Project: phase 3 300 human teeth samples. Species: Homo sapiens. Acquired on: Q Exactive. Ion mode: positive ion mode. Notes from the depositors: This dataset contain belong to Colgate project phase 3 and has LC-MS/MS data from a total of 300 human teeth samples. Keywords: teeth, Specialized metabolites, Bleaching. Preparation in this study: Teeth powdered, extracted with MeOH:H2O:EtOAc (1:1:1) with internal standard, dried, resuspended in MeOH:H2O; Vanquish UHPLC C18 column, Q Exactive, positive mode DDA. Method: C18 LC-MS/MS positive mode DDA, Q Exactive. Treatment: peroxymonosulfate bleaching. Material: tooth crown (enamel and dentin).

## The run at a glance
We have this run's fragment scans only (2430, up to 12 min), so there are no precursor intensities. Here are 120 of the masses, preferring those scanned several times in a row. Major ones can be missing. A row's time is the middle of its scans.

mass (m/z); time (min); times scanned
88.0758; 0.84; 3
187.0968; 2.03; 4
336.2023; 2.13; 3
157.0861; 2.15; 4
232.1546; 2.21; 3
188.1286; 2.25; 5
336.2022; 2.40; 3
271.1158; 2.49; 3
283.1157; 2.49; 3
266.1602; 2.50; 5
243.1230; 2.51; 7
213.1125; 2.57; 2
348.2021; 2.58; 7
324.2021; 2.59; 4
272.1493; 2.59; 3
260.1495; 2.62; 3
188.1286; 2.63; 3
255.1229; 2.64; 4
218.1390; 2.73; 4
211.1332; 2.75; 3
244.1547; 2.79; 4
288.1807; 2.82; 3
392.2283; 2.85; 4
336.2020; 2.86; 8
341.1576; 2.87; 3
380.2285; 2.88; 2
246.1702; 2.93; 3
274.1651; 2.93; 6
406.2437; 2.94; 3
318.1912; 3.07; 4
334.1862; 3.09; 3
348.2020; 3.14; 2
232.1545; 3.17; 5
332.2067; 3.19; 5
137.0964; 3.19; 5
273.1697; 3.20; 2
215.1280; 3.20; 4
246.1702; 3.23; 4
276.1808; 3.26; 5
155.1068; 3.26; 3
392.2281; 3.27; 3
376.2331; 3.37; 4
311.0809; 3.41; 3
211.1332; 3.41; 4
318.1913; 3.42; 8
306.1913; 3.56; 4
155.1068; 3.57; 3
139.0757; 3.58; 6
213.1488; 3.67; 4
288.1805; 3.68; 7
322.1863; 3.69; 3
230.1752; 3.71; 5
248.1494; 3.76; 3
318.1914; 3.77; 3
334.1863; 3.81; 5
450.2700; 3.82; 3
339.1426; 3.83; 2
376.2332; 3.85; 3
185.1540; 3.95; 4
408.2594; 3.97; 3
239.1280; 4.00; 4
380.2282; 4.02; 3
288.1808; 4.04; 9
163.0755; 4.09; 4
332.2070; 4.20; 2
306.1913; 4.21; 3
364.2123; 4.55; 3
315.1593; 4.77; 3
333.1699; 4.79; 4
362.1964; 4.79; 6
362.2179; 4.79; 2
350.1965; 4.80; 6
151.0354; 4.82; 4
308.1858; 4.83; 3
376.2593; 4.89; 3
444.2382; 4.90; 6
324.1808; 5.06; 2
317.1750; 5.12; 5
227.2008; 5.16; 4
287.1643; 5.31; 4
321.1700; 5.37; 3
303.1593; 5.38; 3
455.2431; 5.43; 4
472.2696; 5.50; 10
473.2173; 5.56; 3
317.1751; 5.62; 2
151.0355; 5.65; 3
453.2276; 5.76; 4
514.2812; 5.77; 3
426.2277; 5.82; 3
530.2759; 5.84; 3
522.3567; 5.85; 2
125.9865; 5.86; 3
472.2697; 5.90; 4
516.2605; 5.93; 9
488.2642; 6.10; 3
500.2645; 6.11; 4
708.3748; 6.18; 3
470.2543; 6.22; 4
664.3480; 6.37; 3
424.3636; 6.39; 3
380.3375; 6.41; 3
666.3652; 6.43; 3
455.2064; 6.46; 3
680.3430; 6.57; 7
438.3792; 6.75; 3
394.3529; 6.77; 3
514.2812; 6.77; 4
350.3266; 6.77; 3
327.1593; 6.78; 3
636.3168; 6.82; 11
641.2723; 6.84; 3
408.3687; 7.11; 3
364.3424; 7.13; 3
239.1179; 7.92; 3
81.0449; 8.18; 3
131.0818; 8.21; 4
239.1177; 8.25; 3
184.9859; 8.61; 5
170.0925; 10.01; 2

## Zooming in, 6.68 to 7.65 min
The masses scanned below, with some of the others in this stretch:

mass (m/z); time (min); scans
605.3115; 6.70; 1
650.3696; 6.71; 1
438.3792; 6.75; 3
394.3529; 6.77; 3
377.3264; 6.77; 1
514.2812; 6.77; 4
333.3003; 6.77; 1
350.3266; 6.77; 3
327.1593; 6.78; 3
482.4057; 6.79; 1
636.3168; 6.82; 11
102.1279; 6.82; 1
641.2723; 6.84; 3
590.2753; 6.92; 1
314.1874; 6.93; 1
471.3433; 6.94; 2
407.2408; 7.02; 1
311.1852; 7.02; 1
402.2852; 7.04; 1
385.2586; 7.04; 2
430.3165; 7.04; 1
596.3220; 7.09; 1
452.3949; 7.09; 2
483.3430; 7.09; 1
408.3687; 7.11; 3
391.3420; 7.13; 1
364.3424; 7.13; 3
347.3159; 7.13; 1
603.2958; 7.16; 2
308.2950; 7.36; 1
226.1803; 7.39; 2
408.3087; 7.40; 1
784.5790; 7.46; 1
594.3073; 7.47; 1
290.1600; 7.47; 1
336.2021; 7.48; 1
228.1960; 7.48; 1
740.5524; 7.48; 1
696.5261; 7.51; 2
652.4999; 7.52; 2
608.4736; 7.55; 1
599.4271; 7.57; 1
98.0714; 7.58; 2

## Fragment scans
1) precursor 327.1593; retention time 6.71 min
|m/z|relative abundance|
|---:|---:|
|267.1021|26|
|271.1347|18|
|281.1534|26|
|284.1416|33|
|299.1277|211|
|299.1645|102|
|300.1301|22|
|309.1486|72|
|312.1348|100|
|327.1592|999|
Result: Likely formula C20H22O4 ([M+H]+, ion C20H23O4+).
Ranked candidates for C20H22O4 [M+H]+:
  Uncinatone, CC1=C(C)C2=CC(=O)c3c(O)c4c(c(O)c3C2(C)CC1)OC(C)C4: 0.11
  other: 0.89
Peaks:
  267.1021 C17H15O3+ (loss of C3H8O)
  281.1534 C19H21O2+ (loss of CH2O2)
  284.1416 C18H20O3+•
  299.1277 C18H19O4+ (loss of C2H4)
  299.1645 C19H23O3+ (loss of CO)
  309.1486 C20H21O3+ (loss of H2O)
  327.1592 C20H23O4+ precursor

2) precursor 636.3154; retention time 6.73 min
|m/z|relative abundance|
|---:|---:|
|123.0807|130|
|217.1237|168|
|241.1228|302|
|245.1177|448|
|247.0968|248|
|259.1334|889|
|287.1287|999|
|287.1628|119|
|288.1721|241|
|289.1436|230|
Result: Formula candidates: C29H51NO12P+, score 0.66. The first would be C29H50NO12P as [M+H]+. If C29H51NO12P+: assigned ions: 289.1436 C17H21O4+, 288.1721 C14H27NO3P+, 287.1628 C11H28O6P+, 287.1287 C17H19O4+, 259.1334 C16H19O3+, 247.0968 C14H15O4+, 245.1177 C15H17O3+, 241.1228 C16H17O2+, 217.1237 C14H17O2+.

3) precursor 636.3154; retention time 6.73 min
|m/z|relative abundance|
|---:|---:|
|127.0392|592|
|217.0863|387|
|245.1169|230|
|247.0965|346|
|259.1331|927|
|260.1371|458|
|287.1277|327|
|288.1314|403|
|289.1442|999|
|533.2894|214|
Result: Small ions: 127.0392 C6H7O3+.

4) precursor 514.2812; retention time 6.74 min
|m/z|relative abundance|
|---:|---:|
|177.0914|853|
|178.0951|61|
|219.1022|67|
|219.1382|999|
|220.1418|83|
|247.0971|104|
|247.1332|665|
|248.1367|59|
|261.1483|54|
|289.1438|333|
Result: Best ion formula, uncertain: C29H40NO7+.
Ranked candidates for C29H36O7 [M+NH4]+:
  CCCc1c(OCCCOc2ccc(C(C)=O)c(O)c2CC2CC2)ccc2c1OC(C(=O)OC)CC2: 0.04
  C=CCc1c(OCCCOc2ccc3c(c2CCC)OC(C(=O)OC)CC3)ccc(C(C)=O)c1OC: 0.04
  CCCc1c(OCCCOc2ccc(C(C)=O)c(OC)c2CC2CC2)ccc2c1OC(C(=O)O)CC2: 0.03
  other: 0.89
Peaks:
  177.0914 C11H13O2+
  219.1022 C13H15O3+
  219.1382 C14H19O2+
  247.0971 C14H15O4+
  247.1332 C15H19O3+
  261.1483 C16H21O3+
  289.1438 C17H21O4+

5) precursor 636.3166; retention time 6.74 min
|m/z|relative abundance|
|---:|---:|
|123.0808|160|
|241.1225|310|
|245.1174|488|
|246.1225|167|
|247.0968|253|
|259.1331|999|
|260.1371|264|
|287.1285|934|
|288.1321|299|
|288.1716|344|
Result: Not annotated.

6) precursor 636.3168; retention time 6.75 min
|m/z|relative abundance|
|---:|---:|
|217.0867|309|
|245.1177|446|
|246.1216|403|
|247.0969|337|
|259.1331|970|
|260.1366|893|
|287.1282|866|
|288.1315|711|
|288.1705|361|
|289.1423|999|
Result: Not annotated.

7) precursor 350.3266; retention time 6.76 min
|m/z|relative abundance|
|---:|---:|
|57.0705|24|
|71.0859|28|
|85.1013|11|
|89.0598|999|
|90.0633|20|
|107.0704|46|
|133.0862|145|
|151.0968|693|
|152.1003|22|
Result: [M+NH4]+ of C19H40O4; a weak lead is 2-[2-(2-tridecoxyethoxy)ethoxy]ethanol, CCCCCCCCCCCCCOCCOCCOCCO or something close to it. Likely class: Organooxygen compounds.
Peaks:
  107.0704 C4H11O3+
  151.0968 C6H15O4+

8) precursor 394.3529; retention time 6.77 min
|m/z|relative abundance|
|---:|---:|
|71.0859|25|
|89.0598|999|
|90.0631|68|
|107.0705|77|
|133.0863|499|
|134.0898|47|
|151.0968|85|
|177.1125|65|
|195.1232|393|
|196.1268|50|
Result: Likely formula C21H44O5 ([M+NH4]+, ion C21H48NO5+). Likely class: Organooxygen compounds.
Ranked candidates for C21H44O5 [M+NH4]+:
  2-[2-[2-(2-tridecoxyethoxy)ethoxy]ethoxy]ethanol, CCCCCCCCCCCCCOCCOCCOCCOCCO: 0.13
  2-[2-[2-(2-tridecan-7-yloxyethoxy)ethoxy]ethoxy]ethanol, CCCCCCC(CCCCCC)OCCOCCOCCOCCO: 0.06
  CCCCCCCCCCCC(C)OCCOCCOCCOCCO (in silico): 0.04
  other: 0.77
Peaks:
  107.0705 C4H11O3+
  151.0968 C6H15O4+
  195.1232 C8H19O5+

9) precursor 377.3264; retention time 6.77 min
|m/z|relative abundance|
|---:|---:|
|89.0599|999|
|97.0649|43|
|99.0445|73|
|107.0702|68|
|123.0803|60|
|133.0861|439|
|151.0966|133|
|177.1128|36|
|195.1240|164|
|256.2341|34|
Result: Appears at about the same time as scan 8, and the two masses fit one molecule, C21H44O5, as [M+NH4]+ there and [M+H]+ here. [M+H]+ of C21H44O5; a weak lead is 2-[2-[2-(2-tridecoxyethoxy)ethoxy]ethoxy]ethanol, CCCCCCCCCCCCCOCCOCCOCCOCCO or something close to it. Likely class: Organooxygen compounds.
Ranked candidates for C21H44O5 [M+H]+:
  2-[2-[2-(2-tridecoxyethoxy)ethoxy]ethoxy]ethanol, CCCCCCCCCCCCCOCCOCCOCCOCCO: 0.42
  other: 0.58
Peaks:
  97.0649 C6H9O+
  99.0445 C5H7O2+
  107.0702 C4H11O3+
  151.0966 C6H15O4+
  195.1240 C8H19O5+

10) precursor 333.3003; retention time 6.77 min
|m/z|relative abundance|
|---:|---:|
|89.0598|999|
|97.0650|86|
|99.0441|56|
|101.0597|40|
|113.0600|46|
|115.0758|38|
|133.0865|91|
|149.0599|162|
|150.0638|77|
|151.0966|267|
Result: Elutes with scan 7, and together they fit one molecule, C19H40O4, as [M+NH4]+ there and [M+H]+ here. [M+H]+ of C19H40O4; a weak lead is 2-[2-(2-tridecoxyethoxy)ethoxy]ethanol, CCCCCCCCCCCCCOCCOCCOCCO or something close to it. Likely class: Organooxygen compounds.
Peaks:
  97.0650 C6H9O+
  99.0441 C5H7O2+
  101.0597 C5H9O2+
  113.0600 C6H9O2+
  151.0966 C6H15O4+

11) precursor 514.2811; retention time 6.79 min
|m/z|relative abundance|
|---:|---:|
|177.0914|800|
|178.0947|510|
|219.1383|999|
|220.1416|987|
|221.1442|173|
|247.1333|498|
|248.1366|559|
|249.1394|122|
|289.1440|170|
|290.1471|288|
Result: The ion is C29H40NO7+. This scan alone may not settle the call. Some main peaks are unassigned, so the spectrum may be mixed.

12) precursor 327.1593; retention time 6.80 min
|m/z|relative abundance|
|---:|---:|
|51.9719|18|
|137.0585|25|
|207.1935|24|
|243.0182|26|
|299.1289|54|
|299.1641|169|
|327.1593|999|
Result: The ion is C20H23O4+.
Peaks:
  299.1289 C18H19O4+ (loss of C2H4)
  299.1641 C19H23O3+ (loss of CO)
  327.1593 C20H23O4+ precursor

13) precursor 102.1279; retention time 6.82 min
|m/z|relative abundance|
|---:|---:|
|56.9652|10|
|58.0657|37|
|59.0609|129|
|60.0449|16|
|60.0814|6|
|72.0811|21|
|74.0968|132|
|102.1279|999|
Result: The ion is C6H16N+. Likely class: Organonitrogen compounds. Possibly formed in the source.
Peaks:
  58.0657 C3H8N+ (loss of C3H8)
  60.0814 C3H10N+ (loss of C3H6)
  72.0811 C4H10N+ (loss of C2H6)
  74.0968 C4H12N+ (loss of C2H4)
  102.1279 C6H16N+ precursor

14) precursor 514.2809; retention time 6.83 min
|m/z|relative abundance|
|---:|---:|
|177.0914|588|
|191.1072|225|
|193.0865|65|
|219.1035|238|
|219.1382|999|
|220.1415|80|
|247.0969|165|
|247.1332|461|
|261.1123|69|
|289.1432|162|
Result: Best ion formula, uncertain: C29H40NO7+.
Ranked candidates for C29H36O7 [M+NH4]+:
  CCCc1c(OCCCOc2ccc(C(C)=O)c(O)c2CC2CC2)ccc2c1OC(C(=O)OC)CC2: 0.04
  C=CCc1c(OCCCOc2ccc3c(c2CCC)OC(C(=O)OC)CC3)ccc(C(C)=O)c1OC: 0.04
  CCCc1c(OCCCOc2ccc(C(C)=O)c(OC)c2CC2CC2)ccc2c1OC(C(=O)O)CC2: 0.03
  other: 0.89
Peaks:
  177.0914 C11H13O2+
  191.1072 C12H15O2+
  193.0865 C11H13O3+
  219.1382 C14H19O2+
  247.0969 C14H15O4+
  247.1332 C15H19O3+
  261.1123 C15H17O4+
  289.1432 C17H21O4+

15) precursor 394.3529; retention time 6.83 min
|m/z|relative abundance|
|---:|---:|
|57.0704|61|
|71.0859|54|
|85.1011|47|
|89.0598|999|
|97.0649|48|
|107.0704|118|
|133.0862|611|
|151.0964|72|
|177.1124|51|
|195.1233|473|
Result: Comes out with scan 9, and together they fit one molecule, C21H44O5, as [M+H]+ there and [M+NH4]+ here. So this ion is probably C21H48NO5+.
Ranked candidates for C21H44O5 [M+NH4]+:
  2-[2-[2-(2-tridecoxyethoxy)ethoxy]ethoxy]ethanol, CCCCCCCCCCCCCOCCOCCOCCOCCO: 0.13
  2-[2-[2-(2-tridecan-7-yloxyethoxy)ethoxy]ethoxy]ethanol, CCCCCCC(CCCCCC)OCCOCCOCCOCCO: 0.06
  CCCCCCCCCCCC(C)OCCOCCOCCOCCO (in silico): 0.04
  other: 0.77
Peaks:
  57.0704 C4H9+
  71.0859 C5H11+
  85.1011 C6H13+
  97.0649 C6H9O+
  107.0704 C4H11O3+
  151.0964 C6H15O4+
  195.1233 C8H19O5+

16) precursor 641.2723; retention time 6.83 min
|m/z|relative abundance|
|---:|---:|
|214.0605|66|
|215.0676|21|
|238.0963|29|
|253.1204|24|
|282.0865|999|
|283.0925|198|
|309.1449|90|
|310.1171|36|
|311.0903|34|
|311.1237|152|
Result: Not annotated.

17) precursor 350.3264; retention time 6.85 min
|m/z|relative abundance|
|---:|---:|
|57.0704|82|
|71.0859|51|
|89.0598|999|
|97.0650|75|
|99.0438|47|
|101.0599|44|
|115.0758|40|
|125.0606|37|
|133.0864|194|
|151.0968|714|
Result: Likely formula C19H40O4 ([M+NH4]+, ion C19H44NO4+). Likely class: Organooxygen compounds.
Ranked candidates for C19H40O4 [M+NH4]+:
  2-[2-(2-tridecoxyethoxy)ethoxy]ethanol, CCCCCCCCCCCCCOCCOCCOCCO: 0.50
  2-[2-(2-tridecan-2-yloxyethoxy)ethoxy]ethanol, CCCCCCCCCCCC(C)OCCOCCOCCO: 0.09
  other: 0.41
Peaks:
  57.0704 C4H9+
  71.0859 C5H11+
  97.0650 C6H9O+
  99.0438 C5H7O2+
  101.0599 C5H9O2+
  151.0968 C6H15O4+

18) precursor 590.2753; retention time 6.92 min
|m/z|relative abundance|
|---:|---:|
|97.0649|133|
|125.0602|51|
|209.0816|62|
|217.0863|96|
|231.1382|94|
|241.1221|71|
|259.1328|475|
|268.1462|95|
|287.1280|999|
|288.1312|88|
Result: Small ions: 125.0602 C7H9O2+, 97.0649 C6H9O+.

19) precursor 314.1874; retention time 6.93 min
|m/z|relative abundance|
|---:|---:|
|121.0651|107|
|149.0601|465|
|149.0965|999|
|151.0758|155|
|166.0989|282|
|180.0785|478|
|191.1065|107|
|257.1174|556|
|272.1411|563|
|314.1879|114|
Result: Losses from the precursor: C3H6 to 272.1411. Small ions: 151.0758 C9H11O2+, 149.0965 C10H13O+, 121.0651 C8H9O+.

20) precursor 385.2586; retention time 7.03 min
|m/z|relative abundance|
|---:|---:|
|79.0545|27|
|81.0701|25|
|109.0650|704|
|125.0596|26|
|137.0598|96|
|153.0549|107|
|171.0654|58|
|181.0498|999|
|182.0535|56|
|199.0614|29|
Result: Likely formula C21H36O6 ([M+H]+, ion C21H37O6+).
Ranked candidates for C21H36O6 [M+H]+:
  tributyl cyclohexane-1,2,3-tricarboxylate, CCCCOC(=O)C1CCCC(C(=O)OCCCC)C1C(=O)OCCCC: 0.22
  tributyl cyclohexane-1,2,4-tricarboxylate, CCCCOC(=O)C1CCC(C(=O)OCCCC)C(C(=O)OCCCC)C1: 0.15
  tris(2-methylpropyl) cyclohexane-1,2,3-tricarboxylate, CC(C)COC(=O)C1CCCC(C(=O)OCC(C)C)C1C(=O)OCC(C)C: 0.09
  tributyl cyclohexane-1,3,5-tricarboxylate, CCCCOC(=O)C1CC(C(=O)OCCCC)CC(C(=O)OCCCC)C1: 0.06
  tris(2-methylpropyl) cyclohexane-1,2,4-tricarboxylate, CC(C)COC(=O)C1CCC(C(=O)OCC(C)C)C(C(=O)OCC(C)C)C1: 0.06
  other: 0.42
Peaks:
  109.0650 C7H9O+
  137.0598 C8H9O2+
  153.0549 C8H9O3+
  171.0654 C8H11O4+
  181.0498 C9H9O4+

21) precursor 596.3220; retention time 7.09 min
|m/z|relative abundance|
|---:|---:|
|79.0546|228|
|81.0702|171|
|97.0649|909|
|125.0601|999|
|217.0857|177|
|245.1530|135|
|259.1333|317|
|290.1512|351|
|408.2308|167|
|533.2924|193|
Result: Small ions: 125.0601 C7H9O2+, 97.0649 C6H9O+, 81.0702 C6H9+, 79.0546 C6H7+.

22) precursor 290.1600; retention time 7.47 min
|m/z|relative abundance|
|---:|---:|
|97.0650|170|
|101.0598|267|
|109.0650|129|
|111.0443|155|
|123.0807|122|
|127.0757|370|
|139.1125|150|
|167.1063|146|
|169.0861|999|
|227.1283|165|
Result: Likely formula C13H20O6 ([M+NH4]+, ion C13H24NO6+).
Ranked candidates for C13H20O6 [M+NH4]+:
  6,8-dioxotridecanedioic acid, O=C(O)CCCCC(=O)CC(=O)CCCCC(=O)O: 0.05
  CCC1CC(=O)OC(C)CC(=O)OC(C)CC(=O)O1: 0.03
  CC(C)(CC(=O)CC(=O)CC(C)(C)C(=O)O)C(=O)O (in silico): 0.03
  other: 0.89
Peaks:
  97.0650 C6H9O+
  101.0598 C5H9O2+
  109.0650 C7H9O+
  111.0443 C6H7O2+
  127.0757 C7H11O2+
  139.1125 C9H15O+
  167.1063 C10H15O2+
  169.0861 C9H13O3+
  227.1283 C12H19O4+ (loss of CH5NO2)

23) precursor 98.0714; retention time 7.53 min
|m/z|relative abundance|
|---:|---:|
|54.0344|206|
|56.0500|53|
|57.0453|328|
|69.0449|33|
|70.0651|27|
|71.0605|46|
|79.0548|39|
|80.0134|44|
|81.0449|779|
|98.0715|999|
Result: The ion is C4H8N3+.
Peaks:
  54.0344 C3H4N+ (loss of CH4N2)
  56.0500 C3H6N+ (loss of CH2N2)
  57.0453 C2H5N2+ (loss of C2H3N)
  69.0449 C3H5N2+ (loss of CH3N)
  71.0605 C3H7N2+ (loss of HCN)
  81.0449 C4H5N2+ (loss of NH3)
  98.0715 C4H8N3+ precursor

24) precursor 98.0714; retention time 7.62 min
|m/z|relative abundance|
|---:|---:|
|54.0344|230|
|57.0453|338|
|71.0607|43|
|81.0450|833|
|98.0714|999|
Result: The ion is C4H8N3+.
Peaks:
  54.0344 C3H4N+ (loss of CH4N2)
  57.0453 C2H5N2+ (loss of C2H3N)
  71.0607 C3H7N2+ (loss of HCN)
  81.0450 C4H5N2+ (loss of NH3)
  98.0714 C4H8N3+ precursor

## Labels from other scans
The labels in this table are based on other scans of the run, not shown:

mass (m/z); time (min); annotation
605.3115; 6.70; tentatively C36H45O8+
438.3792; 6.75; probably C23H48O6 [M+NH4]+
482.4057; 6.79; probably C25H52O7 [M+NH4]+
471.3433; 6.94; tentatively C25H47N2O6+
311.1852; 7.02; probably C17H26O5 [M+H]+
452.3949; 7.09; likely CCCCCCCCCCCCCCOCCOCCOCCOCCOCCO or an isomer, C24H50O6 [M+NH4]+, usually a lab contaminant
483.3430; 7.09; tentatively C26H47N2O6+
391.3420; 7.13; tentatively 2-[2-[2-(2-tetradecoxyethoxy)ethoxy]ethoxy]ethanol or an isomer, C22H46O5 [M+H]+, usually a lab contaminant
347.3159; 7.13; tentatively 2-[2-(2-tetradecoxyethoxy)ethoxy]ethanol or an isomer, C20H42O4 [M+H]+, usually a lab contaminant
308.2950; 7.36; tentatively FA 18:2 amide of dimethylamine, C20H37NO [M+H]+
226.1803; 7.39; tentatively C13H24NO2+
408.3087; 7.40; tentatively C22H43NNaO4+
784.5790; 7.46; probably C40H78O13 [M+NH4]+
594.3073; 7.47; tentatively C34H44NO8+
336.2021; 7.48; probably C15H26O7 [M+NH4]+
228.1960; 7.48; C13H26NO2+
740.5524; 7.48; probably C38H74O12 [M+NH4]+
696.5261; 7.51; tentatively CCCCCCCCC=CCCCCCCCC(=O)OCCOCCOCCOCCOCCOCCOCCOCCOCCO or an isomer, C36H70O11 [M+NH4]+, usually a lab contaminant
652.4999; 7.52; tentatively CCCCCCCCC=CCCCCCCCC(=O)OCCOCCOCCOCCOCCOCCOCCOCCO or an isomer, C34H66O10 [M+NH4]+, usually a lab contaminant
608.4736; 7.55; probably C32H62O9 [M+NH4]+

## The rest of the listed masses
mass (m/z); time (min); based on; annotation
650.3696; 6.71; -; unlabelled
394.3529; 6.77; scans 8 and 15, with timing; probably [M+NH4]+ of the molecule that gives 377.3264 (C21H44O5), usually a lab contaminant
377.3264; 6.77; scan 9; tentatively 2-[2-[2-(2-tridecoxyethoxy)ethoxy]ethoxy]ethanol or an isomer, C21H44O5 [M+H]+, usually a lab contaminant
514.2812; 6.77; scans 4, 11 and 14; tentatively C29H40NO7+
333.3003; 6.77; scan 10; tentatively 2-[2-(2-tridecoxyethoxy)ethoxy]ethanol or an isomer, C19H40O4 [M+H]+, usually a lab contaminant
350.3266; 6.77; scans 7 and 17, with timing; probably [M+NH4]+ of the molecule that gives 333.3003 (tentatively 2-[2-(2-tridecoxyethoxy)ethoxy]ethanol or an isomer), usually a lab contaminant
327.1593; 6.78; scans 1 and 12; probably C20H22O4 [M+H]+
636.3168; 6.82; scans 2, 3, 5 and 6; unlabelled
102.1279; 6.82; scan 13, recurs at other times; C6H16N+ (perhaps background, or a peak's tail)
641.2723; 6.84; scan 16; unlabelled
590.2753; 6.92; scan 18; unlabelled
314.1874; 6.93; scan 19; unlabelled
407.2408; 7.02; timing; probably [M+Na]+ of the molecule that gives 385.2586 (C21H36O6)
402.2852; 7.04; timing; probably [M+NH4]+ of the molecule that gives 385.2586 (C21H36O6)
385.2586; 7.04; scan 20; probably C21H36O6 [M+H]+
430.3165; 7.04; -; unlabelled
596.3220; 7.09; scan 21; unlabelled
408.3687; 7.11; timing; probably [M+NH4]+ of the molecule that gives 391.3420 (C22H46O5), usually a lab contaminant
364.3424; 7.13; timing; probably [M+NH4]+ of the molecule that gives 347.3159 (tentatively 2-[2-(2-tetradecoxyethoxy)ethoxy]ethanol or an isomer), usually a lab contaminant
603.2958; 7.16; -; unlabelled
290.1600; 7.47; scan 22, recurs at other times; probably C13H20O6 [M+NH4]+ (perhaps background, or a peak's tail)
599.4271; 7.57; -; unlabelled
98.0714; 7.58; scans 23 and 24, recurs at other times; C4H8N3+ (perhaps background, or a peak's tail)

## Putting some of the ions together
- At 6.77 min, 2 masses probably come from one molecule, tentatively 2-[2-[2-(2-tridecoxyethoxy)ethoxy]ethoxy]ethanol or an isomer (C21H44O5), usually a lab contaminant: 377.3264 [M+H]+ and 394.3529 [M+NH4]+.
- At 6.77 min, 2 masses probably come from one molecule, tentatively 2-[2-(2-tridecoxyethoxy)ethoxy]ethanol or an isomer (C19H40O4), usually a lab contaminant: 333.3003 [M+H]+ and 350.3266 [M+NH4]+.
- At 7.04 min, 3 masses probably come from one molecule, C21H36O6: 385.2586 [M+H]+, 407.2408 [M+Na]+ and 402.2852 [M+NH4]+.
- At 7.13 min, 2 masses probably come from one molecule, tentatively 2-[2-[2-(2-tetradecoxyethoxy)ethoxy]ethoxy]ethanol or an isomer (C22H46O5), usually a lab contaminant: 391.3420 [M+H]+ and 408.3687 [M+NH4]+.
- At 7.13 min, 2 masses probably come from one molecule, tentatively 2-[2-(2-tetradecoxyethoxy)ethoxy]ethanol or an isomer (C20H42O4), usually a lab contaminant: 347.3159 [M+H]+ and 364.3424 [M+NH4]+.